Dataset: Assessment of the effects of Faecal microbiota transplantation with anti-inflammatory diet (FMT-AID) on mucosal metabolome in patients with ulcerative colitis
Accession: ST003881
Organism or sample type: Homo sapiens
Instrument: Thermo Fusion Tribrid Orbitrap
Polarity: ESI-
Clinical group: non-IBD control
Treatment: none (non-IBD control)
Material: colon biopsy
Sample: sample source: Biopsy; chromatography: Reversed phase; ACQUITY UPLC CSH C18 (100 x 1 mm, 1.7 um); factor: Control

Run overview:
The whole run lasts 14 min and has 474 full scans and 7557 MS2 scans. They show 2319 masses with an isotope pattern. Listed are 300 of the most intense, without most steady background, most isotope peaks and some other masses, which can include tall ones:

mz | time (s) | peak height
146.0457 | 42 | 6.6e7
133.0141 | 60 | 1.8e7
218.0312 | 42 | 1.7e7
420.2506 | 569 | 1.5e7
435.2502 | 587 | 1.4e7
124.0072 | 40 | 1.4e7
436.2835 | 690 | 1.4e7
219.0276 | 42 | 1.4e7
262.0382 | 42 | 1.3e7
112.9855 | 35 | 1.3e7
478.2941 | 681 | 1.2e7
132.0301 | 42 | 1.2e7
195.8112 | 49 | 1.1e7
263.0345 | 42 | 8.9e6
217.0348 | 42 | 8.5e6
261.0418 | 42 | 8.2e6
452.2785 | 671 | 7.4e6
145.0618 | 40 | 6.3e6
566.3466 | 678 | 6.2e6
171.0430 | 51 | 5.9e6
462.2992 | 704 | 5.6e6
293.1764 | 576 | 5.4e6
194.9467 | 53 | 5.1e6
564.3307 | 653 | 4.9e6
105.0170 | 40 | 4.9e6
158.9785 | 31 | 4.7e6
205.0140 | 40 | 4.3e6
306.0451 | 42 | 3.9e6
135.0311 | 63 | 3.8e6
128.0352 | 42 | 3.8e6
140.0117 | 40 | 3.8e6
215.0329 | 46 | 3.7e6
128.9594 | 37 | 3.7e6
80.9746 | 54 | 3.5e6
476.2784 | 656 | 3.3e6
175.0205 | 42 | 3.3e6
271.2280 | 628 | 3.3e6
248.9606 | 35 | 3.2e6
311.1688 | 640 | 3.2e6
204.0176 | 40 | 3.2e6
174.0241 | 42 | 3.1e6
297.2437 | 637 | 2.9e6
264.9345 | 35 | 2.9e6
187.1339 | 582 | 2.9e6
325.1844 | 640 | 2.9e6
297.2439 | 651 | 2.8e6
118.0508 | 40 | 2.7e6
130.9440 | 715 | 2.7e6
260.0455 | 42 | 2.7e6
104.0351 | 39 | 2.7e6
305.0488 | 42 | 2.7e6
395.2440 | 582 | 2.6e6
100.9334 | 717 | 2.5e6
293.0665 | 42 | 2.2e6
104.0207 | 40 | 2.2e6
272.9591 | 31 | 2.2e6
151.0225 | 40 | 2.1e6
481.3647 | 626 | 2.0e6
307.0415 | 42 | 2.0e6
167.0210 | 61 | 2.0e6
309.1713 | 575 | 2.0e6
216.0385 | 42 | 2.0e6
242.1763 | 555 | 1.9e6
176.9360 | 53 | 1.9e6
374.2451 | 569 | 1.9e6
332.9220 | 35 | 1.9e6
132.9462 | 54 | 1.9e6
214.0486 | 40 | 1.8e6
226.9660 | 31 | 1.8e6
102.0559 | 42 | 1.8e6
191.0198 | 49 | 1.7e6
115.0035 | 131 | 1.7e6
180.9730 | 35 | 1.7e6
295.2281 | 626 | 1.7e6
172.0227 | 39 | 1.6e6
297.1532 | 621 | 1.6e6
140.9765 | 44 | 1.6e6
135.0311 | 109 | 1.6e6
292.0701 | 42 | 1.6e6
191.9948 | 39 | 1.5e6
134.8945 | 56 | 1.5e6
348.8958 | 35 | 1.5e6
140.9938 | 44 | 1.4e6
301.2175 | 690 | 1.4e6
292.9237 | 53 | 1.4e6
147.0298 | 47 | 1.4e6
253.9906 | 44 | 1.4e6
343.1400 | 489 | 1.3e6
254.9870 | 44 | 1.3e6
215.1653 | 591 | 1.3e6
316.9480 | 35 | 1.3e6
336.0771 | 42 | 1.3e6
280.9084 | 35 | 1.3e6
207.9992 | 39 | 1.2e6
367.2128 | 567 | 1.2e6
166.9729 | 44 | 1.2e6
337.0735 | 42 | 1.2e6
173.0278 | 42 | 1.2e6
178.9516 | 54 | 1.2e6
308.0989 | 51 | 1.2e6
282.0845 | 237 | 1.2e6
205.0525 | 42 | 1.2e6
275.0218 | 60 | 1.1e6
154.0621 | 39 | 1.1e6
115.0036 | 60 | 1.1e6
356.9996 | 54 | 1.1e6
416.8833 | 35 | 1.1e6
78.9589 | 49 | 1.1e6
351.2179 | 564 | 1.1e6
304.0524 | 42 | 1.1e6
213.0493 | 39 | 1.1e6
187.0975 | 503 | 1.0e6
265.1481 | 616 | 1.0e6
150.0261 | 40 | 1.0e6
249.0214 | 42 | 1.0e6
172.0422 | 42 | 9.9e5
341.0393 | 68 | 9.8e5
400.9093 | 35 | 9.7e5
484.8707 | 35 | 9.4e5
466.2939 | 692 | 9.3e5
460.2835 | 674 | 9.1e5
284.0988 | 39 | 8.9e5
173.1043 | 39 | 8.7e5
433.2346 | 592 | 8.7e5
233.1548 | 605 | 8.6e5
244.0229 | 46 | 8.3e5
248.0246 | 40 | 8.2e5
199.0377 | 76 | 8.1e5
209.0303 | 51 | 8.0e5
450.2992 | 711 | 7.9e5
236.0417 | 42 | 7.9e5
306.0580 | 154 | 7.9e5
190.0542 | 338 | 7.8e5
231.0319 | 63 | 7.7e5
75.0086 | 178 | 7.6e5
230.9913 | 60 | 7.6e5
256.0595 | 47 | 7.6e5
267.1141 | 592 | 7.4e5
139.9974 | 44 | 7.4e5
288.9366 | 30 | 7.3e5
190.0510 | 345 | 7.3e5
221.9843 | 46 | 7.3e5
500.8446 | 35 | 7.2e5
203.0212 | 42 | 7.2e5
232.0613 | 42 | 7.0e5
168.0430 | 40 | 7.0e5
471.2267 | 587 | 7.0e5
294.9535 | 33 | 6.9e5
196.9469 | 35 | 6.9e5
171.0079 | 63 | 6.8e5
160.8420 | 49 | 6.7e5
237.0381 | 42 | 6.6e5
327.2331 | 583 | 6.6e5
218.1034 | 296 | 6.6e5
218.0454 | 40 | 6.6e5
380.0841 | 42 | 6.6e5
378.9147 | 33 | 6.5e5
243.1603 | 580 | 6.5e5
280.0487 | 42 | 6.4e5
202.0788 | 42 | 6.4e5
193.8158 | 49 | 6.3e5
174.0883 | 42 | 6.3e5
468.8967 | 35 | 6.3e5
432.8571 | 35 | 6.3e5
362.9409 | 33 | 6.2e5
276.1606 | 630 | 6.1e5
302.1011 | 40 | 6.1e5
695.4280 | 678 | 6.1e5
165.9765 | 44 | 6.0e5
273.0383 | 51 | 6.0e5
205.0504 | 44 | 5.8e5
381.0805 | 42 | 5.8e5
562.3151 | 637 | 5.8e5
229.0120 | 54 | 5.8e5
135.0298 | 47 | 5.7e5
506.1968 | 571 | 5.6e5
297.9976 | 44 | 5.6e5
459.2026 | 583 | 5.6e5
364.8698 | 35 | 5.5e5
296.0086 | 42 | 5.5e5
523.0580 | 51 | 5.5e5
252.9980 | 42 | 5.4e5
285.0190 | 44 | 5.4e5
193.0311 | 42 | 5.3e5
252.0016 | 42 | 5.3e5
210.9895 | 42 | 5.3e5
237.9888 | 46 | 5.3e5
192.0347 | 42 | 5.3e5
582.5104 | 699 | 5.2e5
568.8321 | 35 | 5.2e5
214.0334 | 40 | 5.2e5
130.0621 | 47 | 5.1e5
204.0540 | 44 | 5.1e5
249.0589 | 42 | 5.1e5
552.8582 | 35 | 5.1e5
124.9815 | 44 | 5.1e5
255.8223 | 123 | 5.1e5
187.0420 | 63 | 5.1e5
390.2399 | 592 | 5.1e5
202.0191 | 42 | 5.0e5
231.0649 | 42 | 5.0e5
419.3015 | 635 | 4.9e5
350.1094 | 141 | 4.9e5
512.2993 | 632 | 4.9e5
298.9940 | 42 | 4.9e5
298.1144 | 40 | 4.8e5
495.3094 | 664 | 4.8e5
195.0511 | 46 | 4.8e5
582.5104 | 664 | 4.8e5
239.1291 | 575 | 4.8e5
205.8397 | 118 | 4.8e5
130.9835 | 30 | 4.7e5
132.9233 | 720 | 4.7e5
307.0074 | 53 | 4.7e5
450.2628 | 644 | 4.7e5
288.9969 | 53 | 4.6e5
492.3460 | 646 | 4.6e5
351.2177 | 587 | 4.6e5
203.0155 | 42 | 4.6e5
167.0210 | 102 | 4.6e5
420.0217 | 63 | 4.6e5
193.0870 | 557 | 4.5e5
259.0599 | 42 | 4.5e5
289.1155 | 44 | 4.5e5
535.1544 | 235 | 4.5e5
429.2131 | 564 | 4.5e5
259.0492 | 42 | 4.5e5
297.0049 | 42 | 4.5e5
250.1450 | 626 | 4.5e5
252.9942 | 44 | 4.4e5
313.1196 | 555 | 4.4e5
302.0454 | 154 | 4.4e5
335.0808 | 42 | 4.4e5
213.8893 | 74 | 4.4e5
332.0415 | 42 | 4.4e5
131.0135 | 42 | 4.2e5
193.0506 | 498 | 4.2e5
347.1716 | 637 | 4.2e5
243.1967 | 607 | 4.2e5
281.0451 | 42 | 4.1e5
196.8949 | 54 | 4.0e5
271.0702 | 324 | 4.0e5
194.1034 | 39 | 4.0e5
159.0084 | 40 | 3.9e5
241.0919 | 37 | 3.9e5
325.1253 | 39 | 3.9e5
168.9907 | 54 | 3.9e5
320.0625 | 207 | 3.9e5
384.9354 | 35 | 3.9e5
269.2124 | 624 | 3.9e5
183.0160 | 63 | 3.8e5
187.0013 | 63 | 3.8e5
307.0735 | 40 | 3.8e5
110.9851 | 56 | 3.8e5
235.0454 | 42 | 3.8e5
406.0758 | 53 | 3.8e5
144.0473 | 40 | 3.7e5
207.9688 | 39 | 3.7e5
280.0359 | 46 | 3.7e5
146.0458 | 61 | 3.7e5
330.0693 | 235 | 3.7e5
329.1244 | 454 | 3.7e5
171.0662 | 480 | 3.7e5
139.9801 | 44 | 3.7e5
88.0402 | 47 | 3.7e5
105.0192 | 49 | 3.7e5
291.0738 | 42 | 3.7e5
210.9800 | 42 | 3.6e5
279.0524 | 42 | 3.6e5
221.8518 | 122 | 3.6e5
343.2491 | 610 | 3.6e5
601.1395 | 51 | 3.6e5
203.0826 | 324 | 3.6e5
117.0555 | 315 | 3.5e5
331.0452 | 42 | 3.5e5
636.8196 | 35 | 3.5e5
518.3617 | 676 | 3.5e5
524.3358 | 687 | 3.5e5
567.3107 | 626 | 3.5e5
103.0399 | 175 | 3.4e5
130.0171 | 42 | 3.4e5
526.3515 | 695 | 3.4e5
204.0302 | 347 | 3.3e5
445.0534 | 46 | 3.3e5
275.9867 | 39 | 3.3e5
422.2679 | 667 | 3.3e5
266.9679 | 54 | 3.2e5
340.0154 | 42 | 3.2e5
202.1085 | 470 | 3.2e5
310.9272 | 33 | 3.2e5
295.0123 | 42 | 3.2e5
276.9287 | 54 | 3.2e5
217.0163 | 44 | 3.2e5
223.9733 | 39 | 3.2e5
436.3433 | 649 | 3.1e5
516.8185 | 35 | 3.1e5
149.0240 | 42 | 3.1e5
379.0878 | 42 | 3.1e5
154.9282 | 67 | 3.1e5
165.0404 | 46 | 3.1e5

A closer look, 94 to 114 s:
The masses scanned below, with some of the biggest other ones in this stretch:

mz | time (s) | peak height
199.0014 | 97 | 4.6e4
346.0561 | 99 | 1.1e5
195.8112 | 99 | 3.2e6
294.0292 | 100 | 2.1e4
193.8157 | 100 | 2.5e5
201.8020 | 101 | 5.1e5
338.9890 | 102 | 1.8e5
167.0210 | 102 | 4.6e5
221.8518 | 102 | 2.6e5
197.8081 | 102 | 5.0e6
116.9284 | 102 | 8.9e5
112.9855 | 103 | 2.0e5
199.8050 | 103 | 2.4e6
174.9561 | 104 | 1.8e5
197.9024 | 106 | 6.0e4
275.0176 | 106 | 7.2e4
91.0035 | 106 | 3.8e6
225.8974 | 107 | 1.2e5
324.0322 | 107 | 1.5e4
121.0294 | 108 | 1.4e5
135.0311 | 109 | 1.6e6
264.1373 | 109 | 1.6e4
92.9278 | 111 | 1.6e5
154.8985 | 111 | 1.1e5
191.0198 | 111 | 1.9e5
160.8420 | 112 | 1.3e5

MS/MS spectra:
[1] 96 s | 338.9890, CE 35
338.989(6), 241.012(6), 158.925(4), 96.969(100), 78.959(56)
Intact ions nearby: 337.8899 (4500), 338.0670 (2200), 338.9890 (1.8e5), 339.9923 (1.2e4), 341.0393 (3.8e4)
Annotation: C6H13O12P2-; most likely C6H14O12P2 as [M-H]-. No structure assigned. Confidence 0.99. Class: Organooxygen compounds.
Peak formulas, by exact mass: 78.959 O3P-; 96.969 H2O4P-; 241.012 C6H10O8P- (loss of H3PO4); 338.989 precursor

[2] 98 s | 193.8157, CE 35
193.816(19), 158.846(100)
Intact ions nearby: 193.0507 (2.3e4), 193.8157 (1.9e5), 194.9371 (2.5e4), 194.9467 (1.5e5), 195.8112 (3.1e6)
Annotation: Likely inorganic or metal-containing ion. Confidence 0.65.

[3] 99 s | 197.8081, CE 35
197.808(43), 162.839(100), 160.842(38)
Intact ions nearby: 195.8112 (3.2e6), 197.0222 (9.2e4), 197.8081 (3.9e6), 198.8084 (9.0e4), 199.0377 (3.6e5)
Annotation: Likely inorganic or metal-containing ion. A better scan would help confirm this. Confidence 0.77.

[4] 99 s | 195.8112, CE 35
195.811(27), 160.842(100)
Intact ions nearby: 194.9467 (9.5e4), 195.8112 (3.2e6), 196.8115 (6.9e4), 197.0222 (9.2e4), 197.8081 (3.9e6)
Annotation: Likely inorganic or metal-containing ion. Confidence 0.80.

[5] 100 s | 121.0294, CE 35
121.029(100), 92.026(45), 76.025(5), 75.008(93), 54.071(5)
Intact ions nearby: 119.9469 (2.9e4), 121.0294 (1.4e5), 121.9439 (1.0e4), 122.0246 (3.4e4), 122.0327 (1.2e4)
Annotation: Tentative composition C7H5O2-.

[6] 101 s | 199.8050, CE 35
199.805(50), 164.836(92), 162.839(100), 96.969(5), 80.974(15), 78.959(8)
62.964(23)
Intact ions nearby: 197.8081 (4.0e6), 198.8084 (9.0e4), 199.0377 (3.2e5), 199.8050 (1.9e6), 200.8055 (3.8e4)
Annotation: Likely inorganic or metal-containing ion. Confidence 0.80.

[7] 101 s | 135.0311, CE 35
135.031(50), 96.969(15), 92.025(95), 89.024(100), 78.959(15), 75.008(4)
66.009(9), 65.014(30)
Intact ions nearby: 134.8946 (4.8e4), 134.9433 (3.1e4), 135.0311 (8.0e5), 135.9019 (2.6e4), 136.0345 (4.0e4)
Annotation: The ion is C5H3N4O-.

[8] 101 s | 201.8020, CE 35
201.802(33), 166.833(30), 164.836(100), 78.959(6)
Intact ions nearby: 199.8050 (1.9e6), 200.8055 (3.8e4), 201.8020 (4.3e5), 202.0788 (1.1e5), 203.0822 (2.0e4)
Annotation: Likely inorganic or metal-containing ion. Confidence 0.80.

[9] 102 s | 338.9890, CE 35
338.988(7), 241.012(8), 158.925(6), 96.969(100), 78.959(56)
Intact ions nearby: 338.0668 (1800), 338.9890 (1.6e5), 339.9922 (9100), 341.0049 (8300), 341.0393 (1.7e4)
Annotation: C6H13O12P2-; most likely C6H14O12P2 as [M-H]-. No structure assigned. Confidence 0.99. Class: Organooxygen compounds.
Peak formulas, by exact mass: 78.959 O3P-; 96.969 H2O4P-; 241.012 C6H10O8P- (loss of H3PO4); 338.988 precursor

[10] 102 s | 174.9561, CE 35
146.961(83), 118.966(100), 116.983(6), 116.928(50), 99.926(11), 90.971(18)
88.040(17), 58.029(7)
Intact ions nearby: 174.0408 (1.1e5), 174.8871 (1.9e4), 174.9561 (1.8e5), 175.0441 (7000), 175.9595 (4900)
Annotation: Likely inorganic or metal-containing ion. Confidence 0.80.

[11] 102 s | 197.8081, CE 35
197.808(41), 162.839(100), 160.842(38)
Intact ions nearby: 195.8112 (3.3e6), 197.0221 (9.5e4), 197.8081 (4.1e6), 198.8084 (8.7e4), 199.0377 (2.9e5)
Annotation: Likely inorganic or metal-containing ion. A better scan would help confirm this. Confidence 0.78.

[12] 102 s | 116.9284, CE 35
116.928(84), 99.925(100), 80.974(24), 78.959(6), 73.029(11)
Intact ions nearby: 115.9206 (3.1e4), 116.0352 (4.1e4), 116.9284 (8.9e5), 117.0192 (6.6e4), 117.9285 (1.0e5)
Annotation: Likely inorganic or metal-containing ion. Confidence 0.80.

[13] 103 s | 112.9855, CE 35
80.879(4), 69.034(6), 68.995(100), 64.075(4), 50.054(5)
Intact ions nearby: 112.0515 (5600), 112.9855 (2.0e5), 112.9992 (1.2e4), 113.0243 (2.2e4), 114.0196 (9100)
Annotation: [M-H]- of C2HF3O2, probably Trifluoroacetic acid, O=C(O)C(F)(F)F. Confidence 0.78. Class: Carboxylic acids and derivatives.
Peak formulas, by exact mass: 68.995 CF3- (loss of CO2)
Possible structures for C2HF3O2 [M-H]- (probability): 0.78 Trifluoroacetic acid, O=C(O)C(F)(F)F; 0.22 something else

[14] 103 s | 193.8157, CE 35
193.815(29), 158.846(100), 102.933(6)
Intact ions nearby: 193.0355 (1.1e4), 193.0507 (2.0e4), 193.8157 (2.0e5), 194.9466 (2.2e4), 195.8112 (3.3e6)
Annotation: Likely inorganic or metal-containing ion. A better scan would help confirm this. Confidence 0.78.

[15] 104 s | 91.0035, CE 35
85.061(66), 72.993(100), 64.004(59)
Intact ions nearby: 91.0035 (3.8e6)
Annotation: The ion is C2H3O4-. A better scan would help confirm this.

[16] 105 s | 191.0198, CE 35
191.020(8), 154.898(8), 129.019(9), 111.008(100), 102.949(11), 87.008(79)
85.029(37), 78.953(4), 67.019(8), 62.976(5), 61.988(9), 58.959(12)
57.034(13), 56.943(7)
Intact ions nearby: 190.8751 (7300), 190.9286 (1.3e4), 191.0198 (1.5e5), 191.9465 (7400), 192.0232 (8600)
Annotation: [M-H]-, C6H8O7, O=C(O)CC(O)(CC(=O)O)C(=O)O, Citric acid [level 2]. Class: Carboxylic acids and derivatives.
Peak formulas, by exact mass: 57.034 C3H5O-; 67.019 C4H3O-; 85.029 C4H5O2-; 87.008 C3H3O3-; 111.008 C5H3O3- (loss of CH4O4); 129.019 C5H5O4- (loss of CH2O3); 191.020 precursor

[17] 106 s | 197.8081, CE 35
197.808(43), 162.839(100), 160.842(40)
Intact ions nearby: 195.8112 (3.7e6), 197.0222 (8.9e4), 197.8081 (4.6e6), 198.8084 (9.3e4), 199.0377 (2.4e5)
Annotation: Likely inorganic or metal-containing ion. A better scan would help confirm this. Confidence 0.78.

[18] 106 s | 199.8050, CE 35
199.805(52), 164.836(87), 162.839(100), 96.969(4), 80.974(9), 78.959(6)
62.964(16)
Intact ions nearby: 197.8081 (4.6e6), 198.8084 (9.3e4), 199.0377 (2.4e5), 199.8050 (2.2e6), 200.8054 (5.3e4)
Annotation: Likely inorganic or metal-containing ion. Confidence 0.80.

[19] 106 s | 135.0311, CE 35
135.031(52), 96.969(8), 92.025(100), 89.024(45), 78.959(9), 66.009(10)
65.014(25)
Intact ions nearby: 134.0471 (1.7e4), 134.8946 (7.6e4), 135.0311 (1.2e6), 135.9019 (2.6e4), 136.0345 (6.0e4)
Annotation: The ion is C5H3N4O-. Confidence 0.99.
Peak formulas, by exact mass: 65.014 C3HN2- (loss of C2H2N2O); 92.025 C4H2N3- (loss of HNCO); 135.031 precursor

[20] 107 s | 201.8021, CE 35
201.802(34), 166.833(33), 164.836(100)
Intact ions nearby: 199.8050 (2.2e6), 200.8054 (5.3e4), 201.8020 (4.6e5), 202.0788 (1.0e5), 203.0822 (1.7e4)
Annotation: Likely inorganic or metal-containing ion. Confidence 0.80.

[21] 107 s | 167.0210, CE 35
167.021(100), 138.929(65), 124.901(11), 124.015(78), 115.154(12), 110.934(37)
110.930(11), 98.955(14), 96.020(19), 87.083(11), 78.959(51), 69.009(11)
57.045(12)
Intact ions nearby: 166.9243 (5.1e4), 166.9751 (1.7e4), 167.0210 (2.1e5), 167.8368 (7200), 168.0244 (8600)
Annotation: [M-H]- of C5H4N4O3, probably Uric acid, O=c1[nH]c(=O)c2[nH]c(O)nc2[nH]1. Some main peaks are unassigned, so the spectrum may be mixed.

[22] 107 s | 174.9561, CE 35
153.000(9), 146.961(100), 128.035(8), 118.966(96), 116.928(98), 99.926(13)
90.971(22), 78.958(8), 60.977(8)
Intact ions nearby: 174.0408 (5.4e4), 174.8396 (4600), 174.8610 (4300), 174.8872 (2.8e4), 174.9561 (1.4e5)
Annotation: Likely inorganic or metal-containing ion. Confidence 0.80.

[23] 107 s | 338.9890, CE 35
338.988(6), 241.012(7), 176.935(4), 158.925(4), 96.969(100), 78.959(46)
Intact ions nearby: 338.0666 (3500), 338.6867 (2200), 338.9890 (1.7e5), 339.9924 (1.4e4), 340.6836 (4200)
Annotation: C6H13O12P2-; most likely C6H14O12P2 as [M-H]-. No structure assigned. Confidence 0.99. Class: Organooxygen compounds.
Peak formulas, by exact mass: 78.959 O3P-; 96.969 H2O4P-; 241.012 C6H10O8P- (loss of H3PO4); 338.988 precursor

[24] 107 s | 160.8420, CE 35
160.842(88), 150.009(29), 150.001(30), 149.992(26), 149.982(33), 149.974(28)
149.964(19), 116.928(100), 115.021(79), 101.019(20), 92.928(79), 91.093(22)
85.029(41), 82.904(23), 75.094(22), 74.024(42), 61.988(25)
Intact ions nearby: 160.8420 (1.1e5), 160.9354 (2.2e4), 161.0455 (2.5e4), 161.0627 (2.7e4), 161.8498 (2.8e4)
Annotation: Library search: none. No formula scored well.

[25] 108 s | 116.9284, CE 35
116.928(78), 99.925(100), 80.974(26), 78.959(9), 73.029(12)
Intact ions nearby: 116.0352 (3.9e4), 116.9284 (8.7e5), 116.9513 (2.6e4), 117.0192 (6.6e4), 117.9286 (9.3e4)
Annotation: Likely inorganic or metal-containing ion. Confidence 0.80.

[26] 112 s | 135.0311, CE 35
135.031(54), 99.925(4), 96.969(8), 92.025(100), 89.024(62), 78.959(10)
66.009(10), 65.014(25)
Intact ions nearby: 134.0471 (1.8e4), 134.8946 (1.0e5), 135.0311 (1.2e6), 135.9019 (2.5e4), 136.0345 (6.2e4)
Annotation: The ion is C5H3N4O-. Confidence 0.99.
Peak formulas, by exact mass: 65.014 C3HN2- (loss of C2H2N2O); 92.025 C4H2N3- (loss of HNCO); 135.031 precursor

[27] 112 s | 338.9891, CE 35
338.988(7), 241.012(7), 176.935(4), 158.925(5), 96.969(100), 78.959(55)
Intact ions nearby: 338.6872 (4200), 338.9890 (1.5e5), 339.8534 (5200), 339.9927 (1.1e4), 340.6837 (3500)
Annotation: C6H13O12P2-; most likely C6H14O12P2 as [M-H]-. No structure assigned. Confidence 0.99. Class: Organooxygen compounds.
Peak formulas, by exact mass: 78.959 O3P-; 96.969 H2O4P-; 241.012 C6H10O8P- (loss of H3PO4); 338.988 precursor

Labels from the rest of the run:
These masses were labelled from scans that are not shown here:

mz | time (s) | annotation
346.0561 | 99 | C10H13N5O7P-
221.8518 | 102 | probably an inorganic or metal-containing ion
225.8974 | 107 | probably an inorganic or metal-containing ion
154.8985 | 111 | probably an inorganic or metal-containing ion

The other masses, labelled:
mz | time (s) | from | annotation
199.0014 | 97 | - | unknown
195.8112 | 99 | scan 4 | probably an inorganic or metal-containing ion
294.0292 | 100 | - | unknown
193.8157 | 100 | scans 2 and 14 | probably an inorganic or metal-containing ion
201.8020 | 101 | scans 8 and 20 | probably an inorganic or metal-containing ion
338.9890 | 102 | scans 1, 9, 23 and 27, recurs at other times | probably C6H14O12P2 [M-H]- (perhaps background, or a peak's tail)
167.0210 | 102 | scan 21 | likely Uric acid, C5H4N4O3 [M-H]- (the spectrum may be mixed)
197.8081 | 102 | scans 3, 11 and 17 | probably an inorganic or metal-containing ion
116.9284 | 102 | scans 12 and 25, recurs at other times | probably an inorganic or metal-containing ion (perhaps background, or a peak's tail)
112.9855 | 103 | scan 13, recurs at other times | likely Trifluoroacetic acid, C2HF3O2 [M-H]-, usually a lab contaminant (perhaps background, or a peak's tail)
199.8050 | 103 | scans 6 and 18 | probably an inorganic or metal-containing ion
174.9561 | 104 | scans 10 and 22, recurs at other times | probably an inorganic or metal-containing ion (perhaps background, or a peak's tail)
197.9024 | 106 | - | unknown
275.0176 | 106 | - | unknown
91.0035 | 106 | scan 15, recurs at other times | probably C2H3O4- (perhaps background, or a peak's tail)
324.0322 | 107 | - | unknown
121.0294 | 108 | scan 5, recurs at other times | tentatively C7H5O2- (perhaps background, or a peak's tail)
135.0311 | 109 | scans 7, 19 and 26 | probably C5H3N4O-
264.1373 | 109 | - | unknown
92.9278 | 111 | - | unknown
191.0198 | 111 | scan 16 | putatively Citric acid, C6H8O7 [M-H]-
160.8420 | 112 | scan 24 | unknown